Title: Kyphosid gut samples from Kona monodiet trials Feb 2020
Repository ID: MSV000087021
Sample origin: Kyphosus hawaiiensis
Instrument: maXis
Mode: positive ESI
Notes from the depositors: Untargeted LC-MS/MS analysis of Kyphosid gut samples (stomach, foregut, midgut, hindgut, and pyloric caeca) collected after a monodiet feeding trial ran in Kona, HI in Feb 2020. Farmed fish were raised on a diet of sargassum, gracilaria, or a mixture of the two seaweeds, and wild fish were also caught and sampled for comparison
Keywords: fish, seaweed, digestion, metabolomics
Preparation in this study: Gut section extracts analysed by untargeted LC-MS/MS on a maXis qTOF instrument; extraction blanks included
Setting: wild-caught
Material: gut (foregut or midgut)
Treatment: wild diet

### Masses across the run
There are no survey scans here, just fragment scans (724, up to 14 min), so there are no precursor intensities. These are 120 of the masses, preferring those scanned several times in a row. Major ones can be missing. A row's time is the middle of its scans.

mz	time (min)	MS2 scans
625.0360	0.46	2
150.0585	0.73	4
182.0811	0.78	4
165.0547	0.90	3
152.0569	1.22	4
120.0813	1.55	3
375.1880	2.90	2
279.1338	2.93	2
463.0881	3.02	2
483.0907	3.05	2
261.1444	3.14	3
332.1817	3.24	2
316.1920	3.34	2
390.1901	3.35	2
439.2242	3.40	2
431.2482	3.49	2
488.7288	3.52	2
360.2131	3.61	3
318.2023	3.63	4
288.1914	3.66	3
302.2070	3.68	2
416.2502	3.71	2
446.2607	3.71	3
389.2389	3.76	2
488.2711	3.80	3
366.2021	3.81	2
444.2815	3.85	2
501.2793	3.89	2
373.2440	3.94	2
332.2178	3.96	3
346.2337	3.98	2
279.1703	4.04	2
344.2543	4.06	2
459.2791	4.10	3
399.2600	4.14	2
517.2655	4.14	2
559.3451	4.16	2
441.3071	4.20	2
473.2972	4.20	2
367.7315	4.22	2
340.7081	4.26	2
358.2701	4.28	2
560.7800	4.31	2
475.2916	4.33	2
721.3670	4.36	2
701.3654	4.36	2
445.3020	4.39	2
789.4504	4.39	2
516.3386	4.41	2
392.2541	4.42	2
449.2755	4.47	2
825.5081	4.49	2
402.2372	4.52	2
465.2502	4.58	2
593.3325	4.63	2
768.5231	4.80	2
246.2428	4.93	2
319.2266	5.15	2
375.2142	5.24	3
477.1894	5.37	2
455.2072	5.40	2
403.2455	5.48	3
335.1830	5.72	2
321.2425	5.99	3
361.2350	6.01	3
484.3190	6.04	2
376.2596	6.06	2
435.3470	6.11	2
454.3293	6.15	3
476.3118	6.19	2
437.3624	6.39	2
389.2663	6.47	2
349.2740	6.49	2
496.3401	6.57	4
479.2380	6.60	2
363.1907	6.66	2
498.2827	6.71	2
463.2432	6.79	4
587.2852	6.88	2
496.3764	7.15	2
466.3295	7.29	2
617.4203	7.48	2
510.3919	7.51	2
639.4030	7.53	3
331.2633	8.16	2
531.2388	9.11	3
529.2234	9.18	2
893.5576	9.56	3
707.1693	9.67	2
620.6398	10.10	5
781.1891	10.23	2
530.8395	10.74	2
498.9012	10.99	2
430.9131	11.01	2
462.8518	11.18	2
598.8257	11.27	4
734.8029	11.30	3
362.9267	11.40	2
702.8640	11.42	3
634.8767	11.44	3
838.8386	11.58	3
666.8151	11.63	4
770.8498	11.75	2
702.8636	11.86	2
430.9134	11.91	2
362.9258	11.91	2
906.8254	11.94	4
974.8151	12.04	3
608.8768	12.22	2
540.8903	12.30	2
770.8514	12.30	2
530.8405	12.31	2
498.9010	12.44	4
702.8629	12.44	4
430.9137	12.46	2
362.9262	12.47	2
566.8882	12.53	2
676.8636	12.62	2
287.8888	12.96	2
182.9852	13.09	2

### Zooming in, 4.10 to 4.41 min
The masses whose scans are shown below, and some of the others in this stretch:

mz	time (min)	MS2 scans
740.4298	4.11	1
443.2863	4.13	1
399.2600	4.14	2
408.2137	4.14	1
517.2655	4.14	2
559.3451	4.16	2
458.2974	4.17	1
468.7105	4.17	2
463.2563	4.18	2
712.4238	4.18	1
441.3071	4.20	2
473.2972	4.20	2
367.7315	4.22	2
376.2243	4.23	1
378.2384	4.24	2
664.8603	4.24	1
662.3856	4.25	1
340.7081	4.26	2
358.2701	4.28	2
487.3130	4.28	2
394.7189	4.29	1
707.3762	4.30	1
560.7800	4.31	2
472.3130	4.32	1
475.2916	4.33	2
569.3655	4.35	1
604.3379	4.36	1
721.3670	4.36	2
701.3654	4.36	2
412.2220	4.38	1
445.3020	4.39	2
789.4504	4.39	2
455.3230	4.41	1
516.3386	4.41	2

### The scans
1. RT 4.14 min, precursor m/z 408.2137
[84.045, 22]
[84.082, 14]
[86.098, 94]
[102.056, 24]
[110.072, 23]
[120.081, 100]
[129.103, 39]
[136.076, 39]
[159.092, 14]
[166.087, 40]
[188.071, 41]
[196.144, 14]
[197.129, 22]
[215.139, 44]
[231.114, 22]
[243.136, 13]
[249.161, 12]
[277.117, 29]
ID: Ion C20H30N3O6+, likely [M+H]+ of C20H29N3O6; structure open.
Assigned peaks:
  84.045 C4H6NO+
  84.082 C5H10N+
  102.056 C4H8NO2+
  110.072 C5H8N3+
  120.081 C8H10N+
  129.103 C6H13N2O+
  136.076 C8H10NO+
  159.092 C10H11N2+
  166.087 C9H12NO2+
  188.071 C11H10NO2+
  197.129 C10H17N2O2+
  215.139 C10H19N2O3+
  231.114 C13H15N2O2+
  249.161 C14H21N2O2+
Structure candidates for C20H29N3O6 [M+H]+, most likely first:
  17% Ile-Glu-Phe, CCC(C)C(N)C(=O)NC(CCC(=O)O)C(=O)NC(Cc1ccccc1)C(=O)O
  13% Leu-Glu-Phe, CC(C)CC(N)C(=O)NC(CCC(=O)O)C(=O)NC(Cc1ccccc1)C(=O)O
  70% something else

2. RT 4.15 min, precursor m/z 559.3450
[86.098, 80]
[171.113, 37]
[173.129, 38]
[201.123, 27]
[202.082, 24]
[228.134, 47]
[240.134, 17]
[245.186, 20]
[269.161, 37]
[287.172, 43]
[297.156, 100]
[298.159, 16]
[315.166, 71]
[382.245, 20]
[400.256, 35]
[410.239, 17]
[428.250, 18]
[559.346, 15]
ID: Ion C25H47N6O8+, likely [M+H]+ of C25H46N6O8; structure open.
Assigned peaks:
  86.098 C5H12N+
  171.113 C8H15N2O2+
  173.129 C8H17N2O2+
  201.123 C9H17N2O3+
  202.082 C7H12N3O4+
  228.134 C10H18N3O3+
  240.134 C11H18N3O3+
  245.186 C12H25N2O3+
  287.172 C12H23N4O4+
  315.166 C13H23N4O5+
  400.256 C18H34N5O5+
  559.346 C25H47N6O8+ (precursor)

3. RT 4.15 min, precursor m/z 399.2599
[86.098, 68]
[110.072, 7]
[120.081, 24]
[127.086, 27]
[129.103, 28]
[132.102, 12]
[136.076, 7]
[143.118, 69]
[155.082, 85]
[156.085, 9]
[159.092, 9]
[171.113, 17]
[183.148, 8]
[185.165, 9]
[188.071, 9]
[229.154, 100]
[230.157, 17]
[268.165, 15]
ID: Ion C19H35N4O5+, likely [M+H]+ of C19H34N4O5; structure open.
Assigned peaks:
  110.072 C5H8N3+
  120.081 C8H10N+
  127.086 C6H11N2O+
  129.103 C6H13N2O+
  132.102 C6H14NO2+
  136.076 C8H10NO+
  143.118 C7H15N2O+
  155.082 C7H11N2O2+
  159.092 C10H11N2+
  171.113 C8H15N2O2+
  185.165 C10H21N2O+
  188.071 C11H10NO2+

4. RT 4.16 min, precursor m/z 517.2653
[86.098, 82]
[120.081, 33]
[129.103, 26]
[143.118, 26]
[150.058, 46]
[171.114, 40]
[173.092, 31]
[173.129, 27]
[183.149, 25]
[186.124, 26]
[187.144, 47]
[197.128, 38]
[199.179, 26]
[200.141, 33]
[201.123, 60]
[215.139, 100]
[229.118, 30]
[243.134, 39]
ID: Small ions: 173.129 C8H17N2O2+, 173.092 C7H13N2O3+, 171.114 C8H15N2O2+, 143.118 C7H15N2O+, 129.103 C6H13N2O+, 120.081 C8H10N+. Commonly read as 120.081 (phenylalanine immonium), though other structures fit.

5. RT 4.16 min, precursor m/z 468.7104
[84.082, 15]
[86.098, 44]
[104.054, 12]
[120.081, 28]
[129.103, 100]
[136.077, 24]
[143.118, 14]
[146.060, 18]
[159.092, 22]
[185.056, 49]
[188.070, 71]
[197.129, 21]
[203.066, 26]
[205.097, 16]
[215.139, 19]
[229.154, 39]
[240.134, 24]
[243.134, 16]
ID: Small ions: 159.092 C10H11N2+, 143.118 C7H15N2O+, 129.103 C6H13N2O+, 120.081 C8H10N+. Commonly read as 159.092 (tryptophan immonium), 120.081 (phenylalanine immonium), though other structures fit.

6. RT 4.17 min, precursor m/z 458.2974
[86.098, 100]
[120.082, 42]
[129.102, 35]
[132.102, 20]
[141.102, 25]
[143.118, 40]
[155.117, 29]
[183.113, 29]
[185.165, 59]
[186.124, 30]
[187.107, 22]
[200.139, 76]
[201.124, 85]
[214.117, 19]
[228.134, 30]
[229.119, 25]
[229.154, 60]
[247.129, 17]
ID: Tentative composition C21H40N5O6+. The call may need more than this one scan.
Assigned peaks:
  86.098 C5H12N+
  120.082 C8H10N+
  129.102 C6H13N2O+
  132.102 C6H14NO2+
  141.102 C7H13N2O+
  143.118 C7H15N2O+
  155.117 C8H15N2O+
  183.113 C9H15N2O2+
  185.165 C10H21N2O+
  186.124 C8H16N3O2+
  200.139 C9H18N3O2+
  201.124 C9H17N2O3+
  228.134 C10H18N3O3+
  229.119 C10H17N2O4+
  247.129 C10H19N2O5+

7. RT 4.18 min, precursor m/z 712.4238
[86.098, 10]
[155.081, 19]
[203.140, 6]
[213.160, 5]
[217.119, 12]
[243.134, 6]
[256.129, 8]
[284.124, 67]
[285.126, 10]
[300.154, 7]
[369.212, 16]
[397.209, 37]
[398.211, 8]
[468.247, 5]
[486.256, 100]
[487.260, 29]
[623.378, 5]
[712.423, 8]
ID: Ion C33H58N7O10+, likely [M+H]+ of C33H57N7O10; structure open. Likely class: Carboxylic acids and derivatives.
Assigned peaks:
  155.081 C7H11N2O2+
  203.140 C9H19N2O3+
  213.160 C11H21N2O2+
  217.119 C9H17N2O4+
  243.134 C11H19N2O4+
  284.124 C12H18N3O5+
  369.212 C16H33O9+
  468.247 C21H34N5O7+
  486.256 C21H36N5O8+
  623.378 C30H51N6O8+ loss of C3H7NO2
  712.423 C33H58N7O10+ (precursor)

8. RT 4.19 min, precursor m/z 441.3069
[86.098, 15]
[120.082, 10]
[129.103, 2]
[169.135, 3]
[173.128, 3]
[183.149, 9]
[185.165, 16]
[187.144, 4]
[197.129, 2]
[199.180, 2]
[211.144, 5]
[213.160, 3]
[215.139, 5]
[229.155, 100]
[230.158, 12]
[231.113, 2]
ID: Ion C22H41N4O5+, likely [M+H]+ of C22H40N4O5; structure open.
Assigned peaks:
  86.098 C5H12N+
  120.082 C8H10N+
  183.149 C10H19N2O+
  185.165 C10H21N2O+
  187.144 C9H19N2O2+
  211.144 C11H19N2O2+
  215.139 C10H19N2O3+
  229.155 C11H21N2O3+

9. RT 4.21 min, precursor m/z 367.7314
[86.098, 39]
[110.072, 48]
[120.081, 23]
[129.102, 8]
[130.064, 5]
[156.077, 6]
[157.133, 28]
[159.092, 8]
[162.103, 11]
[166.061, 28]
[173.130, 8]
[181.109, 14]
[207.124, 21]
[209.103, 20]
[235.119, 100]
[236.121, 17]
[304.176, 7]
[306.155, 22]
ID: Small ions: 162.103 C9H12N3+, 159.092 C10H11N2+, 156.077 C6H10N3O2+, 129.102 C6H13N2O+, 120.081 C8H10N+, 110.072 C5H8N3+. Commonly read as 120.081 (phenylalanine immonium), 110.072 (histidine immonium), though other structures fit.

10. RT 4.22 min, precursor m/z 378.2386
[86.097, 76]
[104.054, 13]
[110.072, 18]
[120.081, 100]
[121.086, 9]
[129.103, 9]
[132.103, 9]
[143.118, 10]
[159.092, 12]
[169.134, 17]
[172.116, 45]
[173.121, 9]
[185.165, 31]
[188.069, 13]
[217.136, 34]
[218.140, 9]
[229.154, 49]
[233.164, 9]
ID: [M+H]+ of C20H31N3O4; a weak lead is Phe-Leu-Val, CC(C)CC(NC(=O)C(N)Cc1ccccc1)C(=O)NC(C(=O)O)C(C)C or something close to it.
Assigned peaks:
  86.097 C5H12N+
  110.072 C5H8N3+
  120.081 C8H10N+
  129.103 C6H13N2O+
  132.103 C6H14NO2+
  143.118 C7H15N2O+
  159.092 C10H11N2+
  169.134 C9H17N2O+
  185.165 C10H21N2O+

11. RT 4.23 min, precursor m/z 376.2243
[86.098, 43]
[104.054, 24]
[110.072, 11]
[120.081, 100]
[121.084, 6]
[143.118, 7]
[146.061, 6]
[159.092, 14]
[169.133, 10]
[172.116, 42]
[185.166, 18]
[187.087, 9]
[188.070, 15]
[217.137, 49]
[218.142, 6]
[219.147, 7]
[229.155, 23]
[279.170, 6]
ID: Small ions: 159.092 C10H11N2+, 143.118 C7H15N2O+, 120.081 C8H10N+, 110.072 C5H8N3+. Commonly read as 120.081 (phenylalanine immonium), though other structures fit.

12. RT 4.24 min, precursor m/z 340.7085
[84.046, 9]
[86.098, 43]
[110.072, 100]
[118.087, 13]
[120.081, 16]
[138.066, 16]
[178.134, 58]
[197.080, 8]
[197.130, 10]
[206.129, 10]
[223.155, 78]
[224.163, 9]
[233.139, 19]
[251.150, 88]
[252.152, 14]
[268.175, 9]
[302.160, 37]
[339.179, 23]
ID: Small ions: 120.081 C8H10N+, 118.087 C5H12NO2+, 110.072 C5H8N3+. Commonly read as 120.081 (phenylalanine immonium), 110.072 (histidine immonium), though other structures fit.

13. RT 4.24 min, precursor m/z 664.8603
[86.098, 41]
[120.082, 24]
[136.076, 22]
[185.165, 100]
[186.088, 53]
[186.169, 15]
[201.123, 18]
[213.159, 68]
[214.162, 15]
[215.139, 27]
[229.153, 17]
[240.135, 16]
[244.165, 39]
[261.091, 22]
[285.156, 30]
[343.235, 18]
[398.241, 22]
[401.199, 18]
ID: Small ions: 136.076 C8H10NO+, 120.082 C8H10N+. Commonly read as 136.076 (tyrosine immonium), 120.082 (phenylalanine immonium), though other structures fit.

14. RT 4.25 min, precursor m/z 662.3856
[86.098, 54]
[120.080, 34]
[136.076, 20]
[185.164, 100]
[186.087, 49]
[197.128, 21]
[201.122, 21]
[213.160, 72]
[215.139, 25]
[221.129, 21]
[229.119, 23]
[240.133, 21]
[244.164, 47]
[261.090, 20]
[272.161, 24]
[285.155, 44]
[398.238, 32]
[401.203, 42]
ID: Ion C30H53N7NaO8+, likely [M+Na]+ of C30H53N7O8; structure open. Likely class: Polypeptides. Another ion of the same compound would help confirm this.
Assigned peaks:
  86.098 C5H12N+
  120.080 C8H10N+
  136.076 C8H10NO+
  197.128 C8H15N5O+•
  213.160 C11H21N2O2+
  215.139 C10H19N2O3+
  221.129 C12H17N2O2+
  229.119 C10H17N2O4+
  240.133 C9H19N3NaO3+
  244.164 C9H23N3NaO3+
  398.238 C16H33N5NaO5+
  401.203 C15H30N4NaO7+

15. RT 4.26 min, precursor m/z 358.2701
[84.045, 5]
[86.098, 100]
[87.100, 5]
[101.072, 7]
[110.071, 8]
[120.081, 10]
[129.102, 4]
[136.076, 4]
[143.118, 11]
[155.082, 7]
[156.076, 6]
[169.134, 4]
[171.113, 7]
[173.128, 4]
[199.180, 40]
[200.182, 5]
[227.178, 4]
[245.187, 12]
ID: Ion C18H36N3O4+, likely [M+H]+ of C18H35N3O4; structure open.
Assigned peaks:
  84.045 C4H6NO+
  86.098 C5H12N+
  110.071 C5H8N3+
  120.081 C8H10N+
  129.102 C6H13N2O+
  143.118 C7H15N2O+
  155.082 C7H11N2O2+
  156.076 C6H10N3O2+
  169.134 C9H17N2O+
  171.113 C8H15N2O2+
  173.128 C8H17N2O2+
  199.180 C11H23N2O+
  245.187 C12H25N2O3+
Structure candidates for C18H35N3O4 [M+H]+, most likely first:
  10% Leu-leu-leu, CC(C)CC(N)C(=O)NC(CC(C)C)C(=O)NC(CC(C)C)C(=O)O
  90% something else

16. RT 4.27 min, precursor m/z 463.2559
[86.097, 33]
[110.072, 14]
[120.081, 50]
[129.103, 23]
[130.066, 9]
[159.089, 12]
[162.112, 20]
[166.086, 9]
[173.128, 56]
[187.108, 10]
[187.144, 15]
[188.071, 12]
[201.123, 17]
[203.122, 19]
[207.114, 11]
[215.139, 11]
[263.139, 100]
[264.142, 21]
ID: Ion C23H35N4O6+, likely [M+H]+ of C23H34N4O6; structure open.
Assigned peaks:
  86.097 C5H12N+
  110.072 C5H8N3+
  120.081 C8H10N+
  129.103 C6H13N2O+
  130.066 C9H8N+
  159.089 C5H11N4O2+
  162.112 C7H16NO3+
  173.128 C8H17N2O2+
  187.108 C8H15N2O3+
  187.144 C9H19N2O2+
  188.071 C11H10NO2+
  201.123 C9H17N2O3+
  207.114 C11H15N2O2+
  215.139 C10H19N2O3+
Structure candidates for C23H34N4O6 [M+H]+, most likely first:
  6% CCC(C)C(NC(=O)C(N)CO)C(=O)N1CCCC1C(=O)NC(Cc1ccccc1)C(=O)O (in silico)
  5% CC(C)CC(NC(=O)C(N)CO)C(=O)N1CCCC1C(=O)NC(Cc1ccccc1)C(=O)O (in silico)
  89% something else

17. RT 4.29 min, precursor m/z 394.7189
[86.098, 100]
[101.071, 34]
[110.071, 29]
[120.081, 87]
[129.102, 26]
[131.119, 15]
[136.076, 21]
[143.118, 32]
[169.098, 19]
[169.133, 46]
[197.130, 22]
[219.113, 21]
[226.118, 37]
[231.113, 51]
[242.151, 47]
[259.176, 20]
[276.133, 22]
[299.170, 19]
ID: Small ions: 169.098 C8H13N2O2+, 143.118 C7H15N2O+, 136.076 C8H10NO+, 129.102 C6H13N2O+, 120.081 C8H10N+, 110.071 C5H8N3+, 101.071 C4H9N2O+. Commonly read as 136.076 (tyrosine immonium), 120.081 (phenylalanine immonium), 110.071 (histidine immonium), though other structures fit.

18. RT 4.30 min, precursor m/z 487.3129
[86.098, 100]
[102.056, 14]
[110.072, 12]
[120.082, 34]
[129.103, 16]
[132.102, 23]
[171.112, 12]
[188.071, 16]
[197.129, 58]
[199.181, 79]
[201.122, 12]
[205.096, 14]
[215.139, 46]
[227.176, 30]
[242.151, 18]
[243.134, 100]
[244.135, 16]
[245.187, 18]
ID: Ion C23H43N4O7+, likely [M+H]+ of C23H42N4O7; structure open.
Assigned peaks:
  86.098 C5H12N+
  102.056 C4H8NO2+
  110.072 C5H8N3+
  120.082 C8H10N+
  129.103 C6H13N2O+
  132.102 C6H14NO2+
  188.071 C11H10NO2+
  197.129 C10H17N2O2+
  199.181 C11H23N2O+
  215.139 C10H19N2O3+
  227.176 C12H23N2O2+
  242.151 C11H20N3O3+
  243.134 C11H19N2O4+
  245.187 C12H25N2O3+

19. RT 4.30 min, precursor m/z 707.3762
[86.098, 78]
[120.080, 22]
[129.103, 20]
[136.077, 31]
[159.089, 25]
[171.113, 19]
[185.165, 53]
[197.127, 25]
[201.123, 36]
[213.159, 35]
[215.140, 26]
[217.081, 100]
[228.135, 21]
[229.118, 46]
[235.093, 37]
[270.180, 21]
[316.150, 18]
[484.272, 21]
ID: Small ions: 129.103 C6H13N2O+.

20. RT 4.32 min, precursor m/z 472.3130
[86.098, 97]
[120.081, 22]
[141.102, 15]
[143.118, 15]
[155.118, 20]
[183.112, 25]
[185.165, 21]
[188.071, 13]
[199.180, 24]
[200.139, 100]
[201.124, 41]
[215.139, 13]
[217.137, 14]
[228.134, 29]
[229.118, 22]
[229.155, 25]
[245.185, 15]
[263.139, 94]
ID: Ion C22H42N5O6+, likely [M+H]+ of C22H41N5O6; structure open.
Assigned peaks:
  120.081 C8H10N+
  141.102 C7H13N2O+
  143.118 C7H15N2O+
  155.118 C8H15N2O+
  185.165 C10H21N2O+
  188.071 C11H10NO2+
  200.139 C9H18N3O2+
  201.124 C9H17N2O3+
  215.139 C10H19N2O3+
  228.134 C10H18N3O3+
  229.118 C8H15N5O3+•
  229.155 C11H21N2O3+

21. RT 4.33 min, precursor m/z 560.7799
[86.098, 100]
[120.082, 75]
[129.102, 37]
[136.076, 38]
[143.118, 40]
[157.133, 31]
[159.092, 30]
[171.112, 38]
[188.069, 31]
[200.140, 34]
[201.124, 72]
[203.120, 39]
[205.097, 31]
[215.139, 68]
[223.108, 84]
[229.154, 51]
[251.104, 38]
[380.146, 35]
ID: Small ions: 159.092 C10H11N2+, 143.118 C7H15N2O+, 136.076 C8H10NO+, 129.102 C6H13N2O+. Commonly read as 159.092 (tryptophan immonium), 136.076 (tyrosine immonium), though other structures fit.

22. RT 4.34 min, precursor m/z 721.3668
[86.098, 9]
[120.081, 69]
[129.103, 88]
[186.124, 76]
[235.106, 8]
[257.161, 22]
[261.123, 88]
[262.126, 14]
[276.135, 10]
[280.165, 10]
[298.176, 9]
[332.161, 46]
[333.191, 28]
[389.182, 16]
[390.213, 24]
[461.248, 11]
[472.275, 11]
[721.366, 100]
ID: Ion C36H49N8O8+, likely [M+H]+ of C36H48N8O8; structure open.
Assigned peaks:
  86.098 C5H12N+
  120.081 C8H10N+
  129.103 C6H13N2O+
  186.124 C8H16N3O2+
  235.106 C8H11N8O+
  257.161 C11H21N4O3+
  261.123 C12H15N5O2+•
  276.135 C14H18N3O3+
  280.165 C12H20N6O2+•
  298.176 C14H24N3O4+
  332.161 C17H22N3O4+
  333.191 C16H29O7+
  389.182 C19H25N4O5+
  390.213 C18H32NO8+
  472.275 C33H34N3+
  721.366 C36H49N8O8+ (precursor)

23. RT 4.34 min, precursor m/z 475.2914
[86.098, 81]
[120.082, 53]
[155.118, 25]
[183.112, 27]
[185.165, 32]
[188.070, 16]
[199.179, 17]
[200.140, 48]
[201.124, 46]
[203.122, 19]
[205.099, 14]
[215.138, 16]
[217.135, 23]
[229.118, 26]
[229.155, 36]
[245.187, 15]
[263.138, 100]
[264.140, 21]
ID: Tentative composition C25H39N4O5+.
Assigned peaks:
  86.098 C5H12N+
  120.082 C8H10N+
  155.118 C8H15N2O+
  185.165 C10H21N2O+
  188.070 C9H8N4O+•
  200.140 C9H18N3O2+
  201.124 C9H17N2O3+
  205.099 C11H13N2O2+
  217.135 C13H17N2O+
  229.118 C10H17N2O4+
  229.155 C11H21N2O3+
  245.187 C12H25N2O3+

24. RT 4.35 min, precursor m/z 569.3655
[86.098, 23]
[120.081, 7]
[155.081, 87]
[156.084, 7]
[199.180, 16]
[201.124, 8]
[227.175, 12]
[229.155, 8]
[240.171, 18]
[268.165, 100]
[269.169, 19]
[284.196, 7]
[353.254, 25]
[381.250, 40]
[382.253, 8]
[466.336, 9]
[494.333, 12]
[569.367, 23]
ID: Ion C27H49N6O7+, likely [M+H]+ of C27H48N6O7; structure open.
Assigned peaks:
  120.081 C8H10N+
  155.081 C7H11N2O2+
  201.124 C9H17N2O3+
  229.155 C11H21N2O3+
  240.171 C12H22N3O2+
  353.254 C17H37O7+
  381.250 C19H33N4O4+
  569.367 C27H49N6O7+ (precursor)

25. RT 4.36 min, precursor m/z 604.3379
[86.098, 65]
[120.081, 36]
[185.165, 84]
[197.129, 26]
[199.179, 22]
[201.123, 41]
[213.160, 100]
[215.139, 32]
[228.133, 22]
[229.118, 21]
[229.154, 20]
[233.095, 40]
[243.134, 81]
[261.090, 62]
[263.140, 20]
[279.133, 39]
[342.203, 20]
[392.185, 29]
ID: Ion C27H50N5O8S+, likely [M+H]+ of C27H49N5O8S; structure open. This scan alone may not settle the call.
Assigned peaks:
  120.081 C8H10N+
  185.165 C10H21N2O+
  197.129 C10H17N2O2+
  213.160 C11H21N2O2+
  215.139 C10H19N2O3+
  229.118 C10H17N2O4+
  243.134 C11H19N2O4+
  263.140 C14H19N2O3+
  279.133 C12H17N5O3+•
  342.203 C16H28N3O5+

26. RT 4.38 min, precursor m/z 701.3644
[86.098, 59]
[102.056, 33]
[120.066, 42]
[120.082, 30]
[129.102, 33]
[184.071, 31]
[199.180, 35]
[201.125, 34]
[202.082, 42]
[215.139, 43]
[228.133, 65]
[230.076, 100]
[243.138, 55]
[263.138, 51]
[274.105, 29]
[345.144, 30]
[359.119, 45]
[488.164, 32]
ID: Small ions: 129.102 C6H13N2O+, 120.066 C4H10NO3+, 102.056 C4H8NO2+.

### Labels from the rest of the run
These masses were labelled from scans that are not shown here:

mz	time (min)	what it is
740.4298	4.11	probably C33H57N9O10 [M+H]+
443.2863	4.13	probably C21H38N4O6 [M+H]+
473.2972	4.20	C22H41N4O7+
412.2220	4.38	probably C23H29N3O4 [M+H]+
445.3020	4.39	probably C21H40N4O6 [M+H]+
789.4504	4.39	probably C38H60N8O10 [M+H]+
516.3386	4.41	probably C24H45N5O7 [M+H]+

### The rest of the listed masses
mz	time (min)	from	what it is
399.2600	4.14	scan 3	probably C19H34N4O5 [M+H]+
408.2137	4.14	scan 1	probably C20H29N3O6 [M+H]+
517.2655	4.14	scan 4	not assigned
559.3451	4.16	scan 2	probably C25H46N6O8 [M+H]+
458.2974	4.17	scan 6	tentatively C21H40N5O6+
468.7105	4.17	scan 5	not assigned
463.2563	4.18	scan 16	probably C23H34N4O6 [M+H]+
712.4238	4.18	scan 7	probably C33H57N7O10 [M+H]+
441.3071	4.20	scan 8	probably C22H40N4O5 [M+H]+
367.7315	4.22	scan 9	not assigned
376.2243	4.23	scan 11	not assigned
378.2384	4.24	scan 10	tentatively Phe-Leu-Val or an isomer, C20H31N3O4 [M+H]+
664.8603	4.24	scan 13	not assigned
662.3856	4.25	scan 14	probably C30H53N7O8 [M+Na]+
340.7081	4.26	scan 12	not assigned
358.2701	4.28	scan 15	probably C18H35N3O4 [M+H]+
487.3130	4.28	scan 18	probably C23H42N4O7 [M+H]+
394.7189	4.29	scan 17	not assigned
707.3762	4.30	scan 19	not assigned
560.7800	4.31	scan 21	not assigned
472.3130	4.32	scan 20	probably C22H41N5O6 [M+H]+
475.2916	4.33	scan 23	tentatively C25H39N4O5+
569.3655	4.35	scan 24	probably C27H48N6O7 [M+H]+
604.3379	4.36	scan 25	probably C27H49N5O8S [M+H]+
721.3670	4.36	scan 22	probably C36H48N8O8 [M+H]+
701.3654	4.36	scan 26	not assigned
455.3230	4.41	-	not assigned